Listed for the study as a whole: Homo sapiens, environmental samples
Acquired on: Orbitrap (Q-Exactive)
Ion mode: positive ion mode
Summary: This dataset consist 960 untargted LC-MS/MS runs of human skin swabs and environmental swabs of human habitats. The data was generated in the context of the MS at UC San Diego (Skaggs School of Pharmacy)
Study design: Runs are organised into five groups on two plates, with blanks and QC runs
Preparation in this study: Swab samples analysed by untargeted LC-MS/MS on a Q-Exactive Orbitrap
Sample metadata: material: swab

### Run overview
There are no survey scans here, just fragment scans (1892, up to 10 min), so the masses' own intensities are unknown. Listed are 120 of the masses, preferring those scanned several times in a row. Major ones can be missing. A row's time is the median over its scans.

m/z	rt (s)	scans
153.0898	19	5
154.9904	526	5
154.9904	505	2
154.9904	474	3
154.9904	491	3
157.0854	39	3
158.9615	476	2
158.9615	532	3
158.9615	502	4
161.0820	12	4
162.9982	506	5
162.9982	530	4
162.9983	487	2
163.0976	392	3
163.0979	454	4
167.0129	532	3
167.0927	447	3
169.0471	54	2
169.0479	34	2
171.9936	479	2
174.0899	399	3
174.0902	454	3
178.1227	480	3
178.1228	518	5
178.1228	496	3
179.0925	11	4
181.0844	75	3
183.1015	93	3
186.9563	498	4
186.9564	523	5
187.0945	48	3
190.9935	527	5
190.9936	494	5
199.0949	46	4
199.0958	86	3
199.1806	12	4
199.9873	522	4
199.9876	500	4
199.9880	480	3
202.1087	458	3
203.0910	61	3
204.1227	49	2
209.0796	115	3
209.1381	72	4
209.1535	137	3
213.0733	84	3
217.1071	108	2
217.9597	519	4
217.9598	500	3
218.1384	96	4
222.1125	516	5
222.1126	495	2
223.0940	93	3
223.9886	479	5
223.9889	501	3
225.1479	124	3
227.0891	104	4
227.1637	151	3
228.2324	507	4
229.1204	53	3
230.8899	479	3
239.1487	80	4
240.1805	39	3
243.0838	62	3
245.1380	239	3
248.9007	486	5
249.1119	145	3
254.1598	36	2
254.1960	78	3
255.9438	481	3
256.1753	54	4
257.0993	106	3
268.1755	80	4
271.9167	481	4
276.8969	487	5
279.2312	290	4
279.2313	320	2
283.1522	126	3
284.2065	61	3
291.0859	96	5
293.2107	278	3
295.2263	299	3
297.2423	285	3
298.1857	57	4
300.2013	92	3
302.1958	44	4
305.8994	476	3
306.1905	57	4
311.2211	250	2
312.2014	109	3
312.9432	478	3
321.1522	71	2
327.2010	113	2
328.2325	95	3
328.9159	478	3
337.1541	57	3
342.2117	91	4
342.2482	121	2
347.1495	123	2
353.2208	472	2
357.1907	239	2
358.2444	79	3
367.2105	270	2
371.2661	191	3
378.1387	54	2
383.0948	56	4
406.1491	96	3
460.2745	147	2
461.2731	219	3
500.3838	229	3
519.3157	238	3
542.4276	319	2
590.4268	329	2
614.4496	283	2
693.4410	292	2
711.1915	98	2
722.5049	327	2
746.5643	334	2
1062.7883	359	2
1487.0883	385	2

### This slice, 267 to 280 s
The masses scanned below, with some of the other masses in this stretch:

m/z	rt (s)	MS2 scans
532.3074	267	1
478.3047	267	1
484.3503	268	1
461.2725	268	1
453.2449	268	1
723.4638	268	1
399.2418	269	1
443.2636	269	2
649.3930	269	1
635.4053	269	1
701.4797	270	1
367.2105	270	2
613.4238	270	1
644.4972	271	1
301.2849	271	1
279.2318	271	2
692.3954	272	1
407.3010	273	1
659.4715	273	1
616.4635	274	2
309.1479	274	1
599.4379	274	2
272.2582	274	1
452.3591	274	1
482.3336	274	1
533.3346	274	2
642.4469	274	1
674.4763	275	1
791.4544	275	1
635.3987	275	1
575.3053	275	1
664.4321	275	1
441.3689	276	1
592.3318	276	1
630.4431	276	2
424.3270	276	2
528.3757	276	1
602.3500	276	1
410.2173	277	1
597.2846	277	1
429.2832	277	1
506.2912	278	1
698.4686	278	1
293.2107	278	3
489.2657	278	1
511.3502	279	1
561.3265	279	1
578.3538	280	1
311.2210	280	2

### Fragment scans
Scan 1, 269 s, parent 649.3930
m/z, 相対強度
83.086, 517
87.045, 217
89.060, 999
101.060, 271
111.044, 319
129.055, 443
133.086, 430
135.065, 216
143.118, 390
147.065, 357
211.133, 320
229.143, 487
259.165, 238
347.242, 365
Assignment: Fragments with one fitting formula: 129.055 C6H9O3+, 111.044 C6H7O2+, 101.060 C5H9O2+, 89.060 C4H9O2+, 87.045 C4H7O2+, 83.086 C6H11+. Commonly read as 89.060 (polyethylene glycol unit), though other structures fit. No confident formula. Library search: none.

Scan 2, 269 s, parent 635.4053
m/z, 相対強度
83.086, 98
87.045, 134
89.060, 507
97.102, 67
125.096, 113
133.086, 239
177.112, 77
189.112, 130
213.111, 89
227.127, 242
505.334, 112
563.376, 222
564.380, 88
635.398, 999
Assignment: Fragments with one fitting formula: 125.096 C8H13O+, 97.102 C7H13+, 89.060 C4H9O2+, 87.045 C4H7O2+, 83.086 C6H11+. Commonly read as 89.060 (polyethylene glycol unit), though other structures fit. No confident formula. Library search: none.

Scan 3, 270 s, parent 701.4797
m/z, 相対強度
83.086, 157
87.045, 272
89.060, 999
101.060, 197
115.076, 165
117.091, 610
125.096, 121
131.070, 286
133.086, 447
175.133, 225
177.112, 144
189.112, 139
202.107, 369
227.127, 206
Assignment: Ion formula probably C33H69N2O13+. This ion alone may not settle the call.
Fragment ions:
m/z 83.086 C6H11+
m/z 87.045 C4H7O2+
m/z 89.060 C4H9O2+
m/z 101.060 C5H9O2+
m/z 115.076 C6H11O2+
m/z 117.091 C6H13O2+
m/z 125.096 C8H13O+
m/z 131.070 C6H11O3+
m/z 175.133 C9H19O3+
m/z 189.112 C9H17O4+
m/z 202.107 C9H16NO4+
m/z 227.127 C12H19O4+

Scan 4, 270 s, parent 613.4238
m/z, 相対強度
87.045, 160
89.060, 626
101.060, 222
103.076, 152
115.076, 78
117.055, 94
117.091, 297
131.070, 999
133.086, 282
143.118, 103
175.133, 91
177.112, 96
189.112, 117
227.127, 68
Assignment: Fragments with one fitting formula: 131.070 C6H11O3+, 117.091 C6H13O2+, 117.055 C5H9O3+, 115.076 C6H11O2+, 103.076 C5H11O2+, 101.060 C5H9O2+, 89.060 C4H9O2+, 87.045 C4H7O2+. Commonly read as 89.060 (polyethylene glycol unit), though other structures fit. No confident formula. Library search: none.

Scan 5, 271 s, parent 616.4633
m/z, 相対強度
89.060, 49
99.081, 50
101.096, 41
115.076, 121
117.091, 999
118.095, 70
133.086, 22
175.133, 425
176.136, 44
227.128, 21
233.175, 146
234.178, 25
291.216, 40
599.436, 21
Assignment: PPG (10), CC(O)COC(C)COC(C)COC(C)COC(C)COC(C)COC(C)COC(C)COC(C)COC(C)CO or a close isomer (C30H62O11, [M+NH4]+).
Fragment ions:
m/z 89.060 C4H9O2+
m/z 99.081 C6H11O+
m/z 101.096 C6H13O+
m/z 115.076 C6H11O2+
m/z 117.091 C6H13O2+
m/z 175.133 C9H19O3+
m/z 233.175 C12H25O4+
Candidates for C30H62O11 [M+NH4]+, with the chance of each:
PPG (10), CC(O)COC(C)COC(C)COC(C)COC(C)COC(C)COC(C)COC(C)COC(C)COC(C)CO 0.48
CC(O)COC(C)COC(C)COC(C)COC(C)COCC(C)OCC(C)OCC(C)OCC(C)OCC(C)O 0.10
not listed 0.42

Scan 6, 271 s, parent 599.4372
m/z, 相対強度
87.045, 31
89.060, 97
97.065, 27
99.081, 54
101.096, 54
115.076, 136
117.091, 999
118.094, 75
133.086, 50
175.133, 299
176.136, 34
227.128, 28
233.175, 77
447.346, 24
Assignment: Elutes with scan 5, and the two masses fit one molecule, C30H62O11, as [M+NH4]+ there and [M+H]+ here. Tentatively PPG (10), CC(O)COC(C)COC(C)COC(C)COC(C)COC(C)COC(C)COC(C)COC(C)COC(C)CO (C30H62O11, [M+H]+). Likely class: Organooxygen compounds.
Fragment ions:
m/z 89.060 C4H9O2+
m/z 99.081 C6H11O+
m/z 101.096 C6H13O+
m/z 115.076 C6H11O2+
m/z 117.091 C6H13O2+
m/z 175.133 C9H19O3+
m/z 233.175 C12H25O4+
Candidates for C30H62O11 [M+H]+, with the chance of each:
PPG (10), CC(O)COC(C)COC(C)COC(C)COC(C)COC(C)COC(C)COC(C)COC(C)COC(C)CO 0.50
CC(O)COC(C)COC(C)COC(C)COC(C)COCC(C)OCC(C)OCC(C)OCC(C)OCC(C)O 0.09
not listed 0.41

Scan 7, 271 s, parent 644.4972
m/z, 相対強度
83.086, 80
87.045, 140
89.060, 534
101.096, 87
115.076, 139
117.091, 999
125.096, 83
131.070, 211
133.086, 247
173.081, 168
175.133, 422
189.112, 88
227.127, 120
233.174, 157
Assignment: Fragments with one fitting formula: 117.091 C6H13O2+, 115.076 C6H11O2+, 101.096 C6H13O+, 89.060 C4H9O2+, 87.045 C4H7O2+, 83.086 C6H11+. Commonly read as 89.060 (polyethylene glycol unit), though other structures fit. No confident formula. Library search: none.

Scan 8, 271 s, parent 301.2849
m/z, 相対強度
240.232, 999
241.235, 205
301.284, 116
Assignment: [M+H]+ of C17H36N2O2; probably lauramidopropyl dimethylamine oxide, CCCCCCCCCCCC(=O)NCCC[N+](C)(C)[O-] or a near isomer.
Fragment ions:
m/z 240.232 C15H30NO+
m/z 301.284 precursor

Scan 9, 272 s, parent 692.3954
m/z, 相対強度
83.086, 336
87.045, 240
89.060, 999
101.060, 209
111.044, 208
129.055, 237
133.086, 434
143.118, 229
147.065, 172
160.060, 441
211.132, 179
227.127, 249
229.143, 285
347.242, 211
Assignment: Fragments with one fitting formula: 129.055 C6H9O3+, 111.044 C6H7O2+, 101.060 C5H9O2+, 89.060 C4H9O2+, 87.045 C4H7O2+, 83.086 C6H11+. Commonly read as 89.060 (polyethylene glycol unit), though other structures fit. No confident formula. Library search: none.

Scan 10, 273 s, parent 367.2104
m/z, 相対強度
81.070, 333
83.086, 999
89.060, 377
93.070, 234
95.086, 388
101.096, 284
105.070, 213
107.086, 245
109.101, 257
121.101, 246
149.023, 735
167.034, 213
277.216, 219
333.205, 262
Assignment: C20H31O6+; most likely C20H30O6 as [M+H]+. No structure assigned. This scan alone may not settle the call.
Fragment ions:
m/z 81.070 C6H9+
m/z 83.086 C6H11+
m/z 89.060 C4H9O2+
m/z 93.070 C7H9+
m/z 95.086 C7H11+
m/z 101.096 C6H13O+
m/z 105.070 C8H9+
m/z 107.086 C8H11+
m/z 109.101 C8H13+
m/z 121.101 C9H13+
m/z 149.023 C8H5O3+
m/z 167.034 C8H7O4+
m/z 277.216 C18H29O2+
Candidates for C20H30O6 [M+H]+, with the chance of each:
bis(6-hydroxyhexyl) benzene-1,3-dicarboxylate, O=C(OCCCCCCO)c1cccc(C(=O)OCCCCCCO)c1 0.11
bis(6-hydroxyhexyl) benzene-1,4-dicarboxylate, O=C(OCCCCCCO)c1ccc(C(=O)OCCCCCCO)cc1 0.06
not listed 0.83

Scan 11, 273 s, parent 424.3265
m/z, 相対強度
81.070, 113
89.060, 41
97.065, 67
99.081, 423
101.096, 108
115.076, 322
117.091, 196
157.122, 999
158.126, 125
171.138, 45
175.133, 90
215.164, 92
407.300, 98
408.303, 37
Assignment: Tentatively C=CCOCC(C)OCC(C)OCC(C)OCC(C)OCC(C)OCC(C)O (C21H42O7, [M+NH4]+).
Fragment ions:
m/z 81.070 C6H9+
m/z 89.060 C4H9O2+
m/z 97.065 C6H9O+
m/z 99.081 C6H11O+
m/z 101.096 C6H13O+
m/z 115.076 C6H11O2+
m/z 117.091 C6H13O2+
m/z 157.122 C9H17O2+
m/z 171.138 C10H19O2+
m/z 175.133 C9H19O3+
m/z 215.164 C12H23O3+
m/z 407.300 C21H43O7+
Candidates for C21H42O7 [M+NH4]+, with the chance of each:
C=CCOCC(C)OCC(C)OCC(C)OCC(C)OCC(C)OCC(C)O 0.62
not listed 0.38

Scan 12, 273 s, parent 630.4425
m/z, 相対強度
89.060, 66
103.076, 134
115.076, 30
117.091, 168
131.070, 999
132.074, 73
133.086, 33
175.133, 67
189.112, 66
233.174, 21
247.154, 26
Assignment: Ion formula probably C30H64NO12+. This scan alone may not settle the call.
Fragment ions:
m/z 89.060 C4H9O2+
m/z 103.076 C5H11O2+
m/z 117.091 C6H13O2+
m/z 131.070 C6H11O3+
m/z 175.133 C9H19O3+
m/z 189.112 C9H17O4+

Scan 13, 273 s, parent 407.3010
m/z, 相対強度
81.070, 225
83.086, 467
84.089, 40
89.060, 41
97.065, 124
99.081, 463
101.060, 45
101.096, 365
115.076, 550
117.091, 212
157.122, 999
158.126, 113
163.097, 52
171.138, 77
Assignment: Elutes with scan 11, and the two masses fit one molecule, C21H42O7, as [M+NH4]+ there and [M+H]+ here. The ion is then C21H43O7+.
Fragment ions:
m/z 81.070 C6H9+
m/z 83.086 C6H11+
m/z 89.060 C4H9O2+
m/z 97.065 C6H9O+
m/z 99.081 C6H11O+
m/z 101.060 C5H9O2+
m/z 101.096 C6H13O+
m/z 115.076 C6H11O2+
m/z 117.091 C6H13O2+
m/z 157.122 C9H17O2+
m/z 163.097 C7H15O4+
m/z 171.138 C10H19O2+

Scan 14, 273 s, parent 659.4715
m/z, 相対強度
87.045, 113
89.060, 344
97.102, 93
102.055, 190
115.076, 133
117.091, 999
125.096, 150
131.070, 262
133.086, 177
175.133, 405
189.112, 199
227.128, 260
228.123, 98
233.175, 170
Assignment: Fragments with one fitting formula: 131.070 C6H11O3+, 125.096 C8H13O+, 117.091 C6H13O2+, 115.076 C6H11O2+, 102.055 C4H8NO2+, 97.102 C7H13+, 89.060 C4H9O2+, 87.045 C4H7O2+. Commonly read as 89.060 (polyethylene glycol unit), though other structures fit. No confident formula. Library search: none.

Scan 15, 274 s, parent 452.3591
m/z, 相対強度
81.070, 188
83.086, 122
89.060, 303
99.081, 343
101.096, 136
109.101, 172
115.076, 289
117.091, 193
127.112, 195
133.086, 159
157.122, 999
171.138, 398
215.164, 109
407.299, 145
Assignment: Ion formula probably C23H50NO7+.
Fragment ions:
m/z 81.070 C6H9+
m/z 83.086 C6H11+
m/z 89.060 C4H9O2+
m/z 99.081 C6H11O+
m/z 101.096 C6H13O+
m/z 109.101 C8H13+
m/z 115.076 C6H11O2+
m/z 117.091 C6H13O2+
m/z 127.112 C8H15O+
m/z 157.122 C9H17O2+
m/z 171.138 C10H19O2+
m/z 215.164 C12H23O3+
m/z 407.299 C21H43O7+

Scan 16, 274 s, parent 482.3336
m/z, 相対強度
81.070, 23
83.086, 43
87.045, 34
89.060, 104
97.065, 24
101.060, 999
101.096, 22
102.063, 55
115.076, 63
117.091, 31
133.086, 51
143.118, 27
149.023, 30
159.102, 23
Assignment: Fragments with one fitting formula: 115.076 C6H11O2+, 101.060 C5H9O2+, 89.060 C4H9O2+. Ranked ion formulas (unconfirmed): C23H48NO9+ 0.13. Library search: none.

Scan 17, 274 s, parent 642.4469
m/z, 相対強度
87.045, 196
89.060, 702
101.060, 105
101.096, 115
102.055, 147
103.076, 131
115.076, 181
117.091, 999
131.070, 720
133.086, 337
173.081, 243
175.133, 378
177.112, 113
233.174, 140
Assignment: Fragments with one fitting formula: 117.091 C6H13O2+, 115.076 C6H11O2+, 103.076 C5H11O2+, 102.055 C4H8NO2+, 101.096 C6H13O+, 101.060 C5H9O2+, 89.060 C4H9O2+, 87.045 C4H7O2+. Commonly read as 89.060 (polyethylene glycol unit), though other structures fit. Ranked ion formulas (unconfirmed): C35H65NO7P+ 0.23. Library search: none.

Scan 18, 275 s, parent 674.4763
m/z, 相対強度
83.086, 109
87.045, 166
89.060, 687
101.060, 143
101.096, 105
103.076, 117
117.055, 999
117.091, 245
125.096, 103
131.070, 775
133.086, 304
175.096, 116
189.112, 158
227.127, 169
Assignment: Ion formula probably C36H69NO8P+. The call may need more than this one scan.
Fragment ions:
m/z 83.086 C6H11+
m/z 87.045 C4H7O2+
m/z 101.060 C5H9O2+
m/z 101.096 C6H13O+
m/z 103.076 C5H11O2+
m/z 117.055 C5H9O3+
m/z 117.091 C6H13O2+
m/z 125.096 C8H13O+
m/z 131.070 C6H11O3+
m/z 175.096 C8H15O4+
m/z 189.112 C9H17O4+
m/z 227.127 C12H19O4+

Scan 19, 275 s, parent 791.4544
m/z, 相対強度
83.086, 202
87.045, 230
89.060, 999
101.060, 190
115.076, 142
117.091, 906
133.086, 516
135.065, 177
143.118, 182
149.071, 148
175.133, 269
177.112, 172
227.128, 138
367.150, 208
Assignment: Fragments with one fitting formula: 117.091 C6H13O2+, 115.076 C6H11O2+, 101.060 C5H9O2+, 89.060 C4H9O2+, 87.045 C4H7O2+, 83.086 C6H11+. Commonly read as 89.060 (polyethylene glycol unit), though other structures fit. No confident formula. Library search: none.

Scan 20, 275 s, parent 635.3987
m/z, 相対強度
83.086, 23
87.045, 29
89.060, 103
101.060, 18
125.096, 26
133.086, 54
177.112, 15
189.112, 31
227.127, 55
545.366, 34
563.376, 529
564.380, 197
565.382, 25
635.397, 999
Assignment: Ion formula probably C30H60NaO12+. This ion alone may not settle the call.
Fragment ions:
m/z 83.086 C6H11+
m/z 87.045 C4H7O2+
m/z 89.060 C4H9O2+
m/z 125.096 C8H13O+
m/z 189.112 C9H17O4+
m/z 227.127 C12H19O4+
m/z 545.366 C27H54NaO9+
m/z 563.376 C27H56NaO10+
m/z 635.397 precursor

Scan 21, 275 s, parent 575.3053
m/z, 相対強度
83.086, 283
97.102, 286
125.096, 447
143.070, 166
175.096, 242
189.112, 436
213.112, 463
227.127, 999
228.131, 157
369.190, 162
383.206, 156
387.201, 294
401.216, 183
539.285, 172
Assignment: Ion formula probably C28H47O12+.
Fragment ions:
m/z 83.086 C6H11+
m/z 97.102 C7H13+
m/z 125.096 C8H13O+
m/z 143.070 C7H11O3+
m/z 175.096 C8H15O4+
m/z 189.112 C9H17O4+
m/z 213.112 C11H17O4+
m/z 227.127 C12H19O4+
m/z 369.190 C19H29O7+
m/z 383.206 C20H31O7+
m/z 387.201 C19H31O8+
m/z 401.216 C20H33O8+
m/z 539.285 C28H43O10+

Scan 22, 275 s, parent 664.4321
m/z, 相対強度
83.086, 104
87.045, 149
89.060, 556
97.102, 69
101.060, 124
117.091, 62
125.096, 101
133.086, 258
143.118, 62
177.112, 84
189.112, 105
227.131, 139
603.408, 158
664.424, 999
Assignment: Fragments with one fitting formula: 125.096 C8H13O+, 117.091 C6H13O2+, 101.060 C5H9O2+, 97.102 C7H13+, 89.060 C4H9O2+, 87.045 C4H7O2+, 83.086 C6H11+. Commonly read as 89.060 (polyethylene glycol unit), though other structures fit. No confident formula. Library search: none.

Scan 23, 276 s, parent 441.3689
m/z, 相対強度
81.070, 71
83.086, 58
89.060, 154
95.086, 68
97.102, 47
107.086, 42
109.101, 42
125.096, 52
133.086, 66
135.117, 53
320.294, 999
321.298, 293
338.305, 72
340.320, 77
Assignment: [M+H]+ of C25H48N2O4; a weak lead is CCCCCCC(O)CC=CCCCCCCCC(=O)NCCC[N+](C)(C)CC(=O)[O-] or something close to it.
Fragment ions:
m/z 81.070 C6H9+
m/z 83.086 C6H11+
m/z 95.086 C7H11+
m/z 97.102 C7H13+
m/z 107.086 C8H11+
m/z 109.101 C8H13+
m/z 125.096 C8H13O+
m/z 135.117 C10H15+
m/z 320.294 C21H38NO+
m/z 338.305 C21H40NO2+
m/z 340.320 C21H42NO2+

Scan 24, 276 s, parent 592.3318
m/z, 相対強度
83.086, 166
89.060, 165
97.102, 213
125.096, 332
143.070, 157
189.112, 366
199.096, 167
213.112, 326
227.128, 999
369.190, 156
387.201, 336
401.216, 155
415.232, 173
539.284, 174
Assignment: Ion formula probably C28H50NO12+.
Fragment ions:
m/z 83.086 C6H11+
m/z 89.060 C4H9O2+
m/z 97.102 C7H13+
m/z 125.096 C8H13O+
m/z 143.070 C7H11O3+
m/z 189.112 C9H17O4+
m/z 199.096 C10H15O4+
m/z 213.112 C11H17O4+
m/z 227.128 C12H19O4+
m/z 369.190 C19H29O7+
m/z 387.201 C19H31O8+
m/z 401.216 C20H33O8+
m/z 415.232 C21H35O8+
m/z 539.284 C28H43O10+

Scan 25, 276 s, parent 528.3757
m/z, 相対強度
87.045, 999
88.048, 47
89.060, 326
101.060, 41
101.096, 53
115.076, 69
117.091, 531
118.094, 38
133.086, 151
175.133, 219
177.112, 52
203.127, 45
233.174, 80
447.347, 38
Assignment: Fragments with one fitting formula: 117.091 C6H13O2+, 115.076 C6H11O2+, 101.096 C6H13O+, 89.060 C4H9O2+, 87.045 C4H7O2+. Commonly read as 89.060 (polyethylene glycol unit), though other structures fit. Ranked ion formulas (unconfirmed): C25H54NO10+ 0.11. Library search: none.

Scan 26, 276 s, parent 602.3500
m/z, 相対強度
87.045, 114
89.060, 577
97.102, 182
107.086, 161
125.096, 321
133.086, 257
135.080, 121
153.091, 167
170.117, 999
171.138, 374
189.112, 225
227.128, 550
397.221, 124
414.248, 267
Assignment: Ion formula probably C30H52NO11+.
Fragment ions:
m/z 87.045 C4H7O2+
m/z 89.060 C4H9O2+
m/z 97.102 C7H13+
m/z 107.086 C8H11+
m/z 125.096 C8H13O+
m/z 135.080 C9H11O+
m/z 153.091 C9H13O2+
m/z 170.117 C9H16NO2+
m/z 171.138 C10H19O2+
m/z 189.112 C9H17O4+
m/z 227.128 C12H19O4+
m/z 397.221 C21H33O7+
m/z 414.248 C21H36NO7+

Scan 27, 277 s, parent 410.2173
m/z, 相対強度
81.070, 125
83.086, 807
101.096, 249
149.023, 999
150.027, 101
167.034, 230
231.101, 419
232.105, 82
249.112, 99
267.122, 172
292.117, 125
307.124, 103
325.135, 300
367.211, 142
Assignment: Reads as metal adduct ion.

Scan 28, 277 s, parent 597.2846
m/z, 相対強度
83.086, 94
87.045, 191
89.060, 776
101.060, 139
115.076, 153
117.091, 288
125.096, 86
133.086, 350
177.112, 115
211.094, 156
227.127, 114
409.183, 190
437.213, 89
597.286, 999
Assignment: Ion formula probably C28H46NaO12+.
Fragment ions:
m/z 83.086 C6H11+
m/z 87.045 C4H7O2+
m/z 89.060 C4H9O2+
m/z 101.060 C5H9O2+
m/z 115.076 C6H11O2+
m/z 117.091 C6H13O2+
m/z 125.096 C8H13O+
m/z 211.094 C9H16NaO4+
m/z 227.127 C12H19O4+
m/z 409.183 C19H30NaO8+
m/z 437.213 C21H34NaO8+
m/z 597.286 precursor

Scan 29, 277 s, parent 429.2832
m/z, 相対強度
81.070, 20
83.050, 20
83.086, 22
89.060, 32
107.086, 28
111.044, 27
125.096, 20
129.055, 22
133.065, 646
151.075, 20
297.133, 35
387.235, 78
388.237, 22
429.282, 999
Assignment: Appears at about the same time as scan 11, and together they fit one molecule, C21H42O7, as [M+NH4]+ there and [M+Na]+ here. That would make the ion C21H42NaO7+.
Fragment ions:
m/z 89.060 C4H9O2+
m/z 107.086 C8H11+
m/z 111.044 C6H7O2+
m/z 133.065 C9H9O+
m/z 387.235 C18H36NaO7+
m/z 429.282 precursor

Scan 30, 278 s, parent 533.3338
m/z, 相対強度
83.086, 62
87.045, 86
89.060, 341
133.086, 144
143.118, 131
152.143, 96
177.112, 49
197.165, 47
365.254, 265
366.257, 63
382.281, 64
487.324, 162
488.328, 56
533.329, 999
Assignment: Fragments with one fitting formula: 152.143 C10H18N+, 89.060 C4H9O2+, 87.045 C4H7O2+, 83.086 C6H11+. Commonly read as 89.060 (polyethylene glycol unit), though other structures fit. No confident formula. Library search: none.

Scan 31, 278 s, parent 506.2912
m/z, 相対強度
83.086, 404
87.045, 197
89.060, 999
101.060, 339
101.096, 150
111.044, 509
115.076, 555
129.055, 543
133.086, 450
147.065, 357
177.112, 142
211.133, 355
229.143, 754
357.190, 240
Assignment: Fragments with one fitting formula: 115.076 C6H11O2+, 111.044 C6H7O2+, 101.096 C6H13O+, 101.060 C5H9O2+, 89.060 C4H9O2+, 87.045 C4H7O2+, 83.086 C6H11+. Commonly read as 89.060 (polyethylene glycol unit), though other structures fit. No confident formula. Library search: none.

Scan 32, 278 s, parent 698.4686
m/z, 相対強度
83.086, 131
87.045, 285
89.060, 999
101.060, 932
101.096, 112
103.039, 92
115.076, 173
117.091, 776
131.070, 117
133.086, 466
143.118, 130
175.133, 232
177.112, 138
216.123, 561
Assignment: Fragments with one fitting formula: 117.091 C6H13O2+, 115.076 C6H11O2+, 103.039 C4H7O3+, 101.096 C6H13O+, 101.060 C5H9O2+, 89.060 C4H9O2+, 87.045 C4H7O2+, 83.086 C6H11+. Commonly read as 89.060 (polyethylene glycol unit), though other structures fit. No confident formula. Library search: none.

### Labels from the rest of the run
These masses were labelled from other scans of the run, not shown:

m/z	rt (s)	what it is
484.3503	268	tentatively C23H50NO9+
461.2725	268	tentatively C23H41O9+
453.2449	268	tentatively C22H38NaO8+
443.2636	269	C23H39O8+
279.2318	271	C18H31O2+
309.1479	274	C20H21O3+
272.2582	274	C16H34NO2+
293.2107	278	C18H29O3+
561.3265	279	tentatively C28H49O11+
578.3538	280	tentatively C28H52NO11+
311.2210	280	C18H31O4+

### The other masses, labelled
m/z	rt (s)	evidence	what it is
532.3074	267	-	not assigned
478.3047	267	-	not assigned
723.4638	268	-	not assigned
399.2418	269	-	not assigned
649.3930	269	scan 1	not assigned
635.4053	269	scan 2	not assigned
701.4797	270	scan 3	tentatively C33H69N2O13+
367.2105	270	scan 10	probably C20H30O6 [M+H]+
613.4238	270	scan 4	not assigned
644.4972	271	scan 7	not assigned
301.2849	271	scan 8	likely lauramidopropyl dimethylamine oxide or an isomer, C17H36N2O2 [M+H]+, usually a lab contaminant
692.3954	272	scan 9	not assigned
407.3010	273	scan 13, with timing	probably [M+H]+ of the molecule that gives 424.3270 (tentatively C=CCOCC(C)OCC(C)OCC(C)OCC(C)OCC(C)OCC(C)O), usually a lab contaminant
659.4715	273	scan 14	not assigned
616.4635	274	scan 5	PPG (10) or an isomer, C30H62O11 [M+NH4]+, usually a lab contaminant
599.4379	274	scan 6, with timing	probably [M+H]+ of the molecule that gives 616.4635 (PPG (10) or an isomer), usually a lab contaminant
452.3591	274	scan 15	tentatively C23H50NO7+
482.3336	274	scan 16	not assigned
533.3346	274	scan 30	not assigned
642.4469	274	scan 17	not assigned
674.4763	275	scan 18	tentatively C36H69NO8P+
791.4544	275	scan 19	not assigned
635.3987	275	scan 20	tentatively C30H60NaO12+
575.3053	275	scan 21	tentatively C28H47O12+
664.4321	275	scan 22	not assigned
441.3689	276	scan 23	tentatively CCCCCCC(O)CC=CCCCCCCCC(=O)NCCC[N+](C)(C)CC(=O)[O-] or an isomer, C25H48N2O4 [M+H]+
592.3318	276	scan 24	tentatively C28H50NO12+
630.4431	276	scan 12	tentatively C30H64NO12+
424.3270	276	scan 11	tentatively C=CCOCC(C)OCC(C)OCC(C)OCC(C)OCC(C)OCC(C)O, C21H42O7 [M+NH4]+, usually a lab contaminant
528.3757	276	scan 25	not assigned
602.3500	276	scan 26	tentatively C30H52NO11+
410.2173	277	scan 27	probably a metal adduct ion
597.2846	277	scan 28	tentatively C28H46NaO12+
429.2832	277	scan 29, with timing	probably [M+Na]+ of the molecule that gives 424.3270 (tentatively C=CCOCC(C)OCC(C)OCC(C)OCC(C)OCC(C)OCC(C)O), usually a lab contaminant
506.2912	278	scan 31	not assigned
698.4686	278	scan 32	not assigned
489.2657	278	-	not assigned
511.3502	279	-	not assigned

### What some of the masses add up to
- At 274 s, 2 masses probably come from one molecule, PPG (10) or an isomer (C30H62O11), usually a lab contaminant: 616.4635 [M+NH4]+ and 599.4379 [M+H]+.
- At 276 s, 3 masses probably come from one molecule, tentatively C=CCOCC(C)OCC(C)OCC(C)OCC(C)OCC(C)OCC(C)O (C21H42O7), usually a lab contaminant: 424.3270 [M+NH4]+, 407.3010 [M+H]+ and 429.2832 [M+Na]+.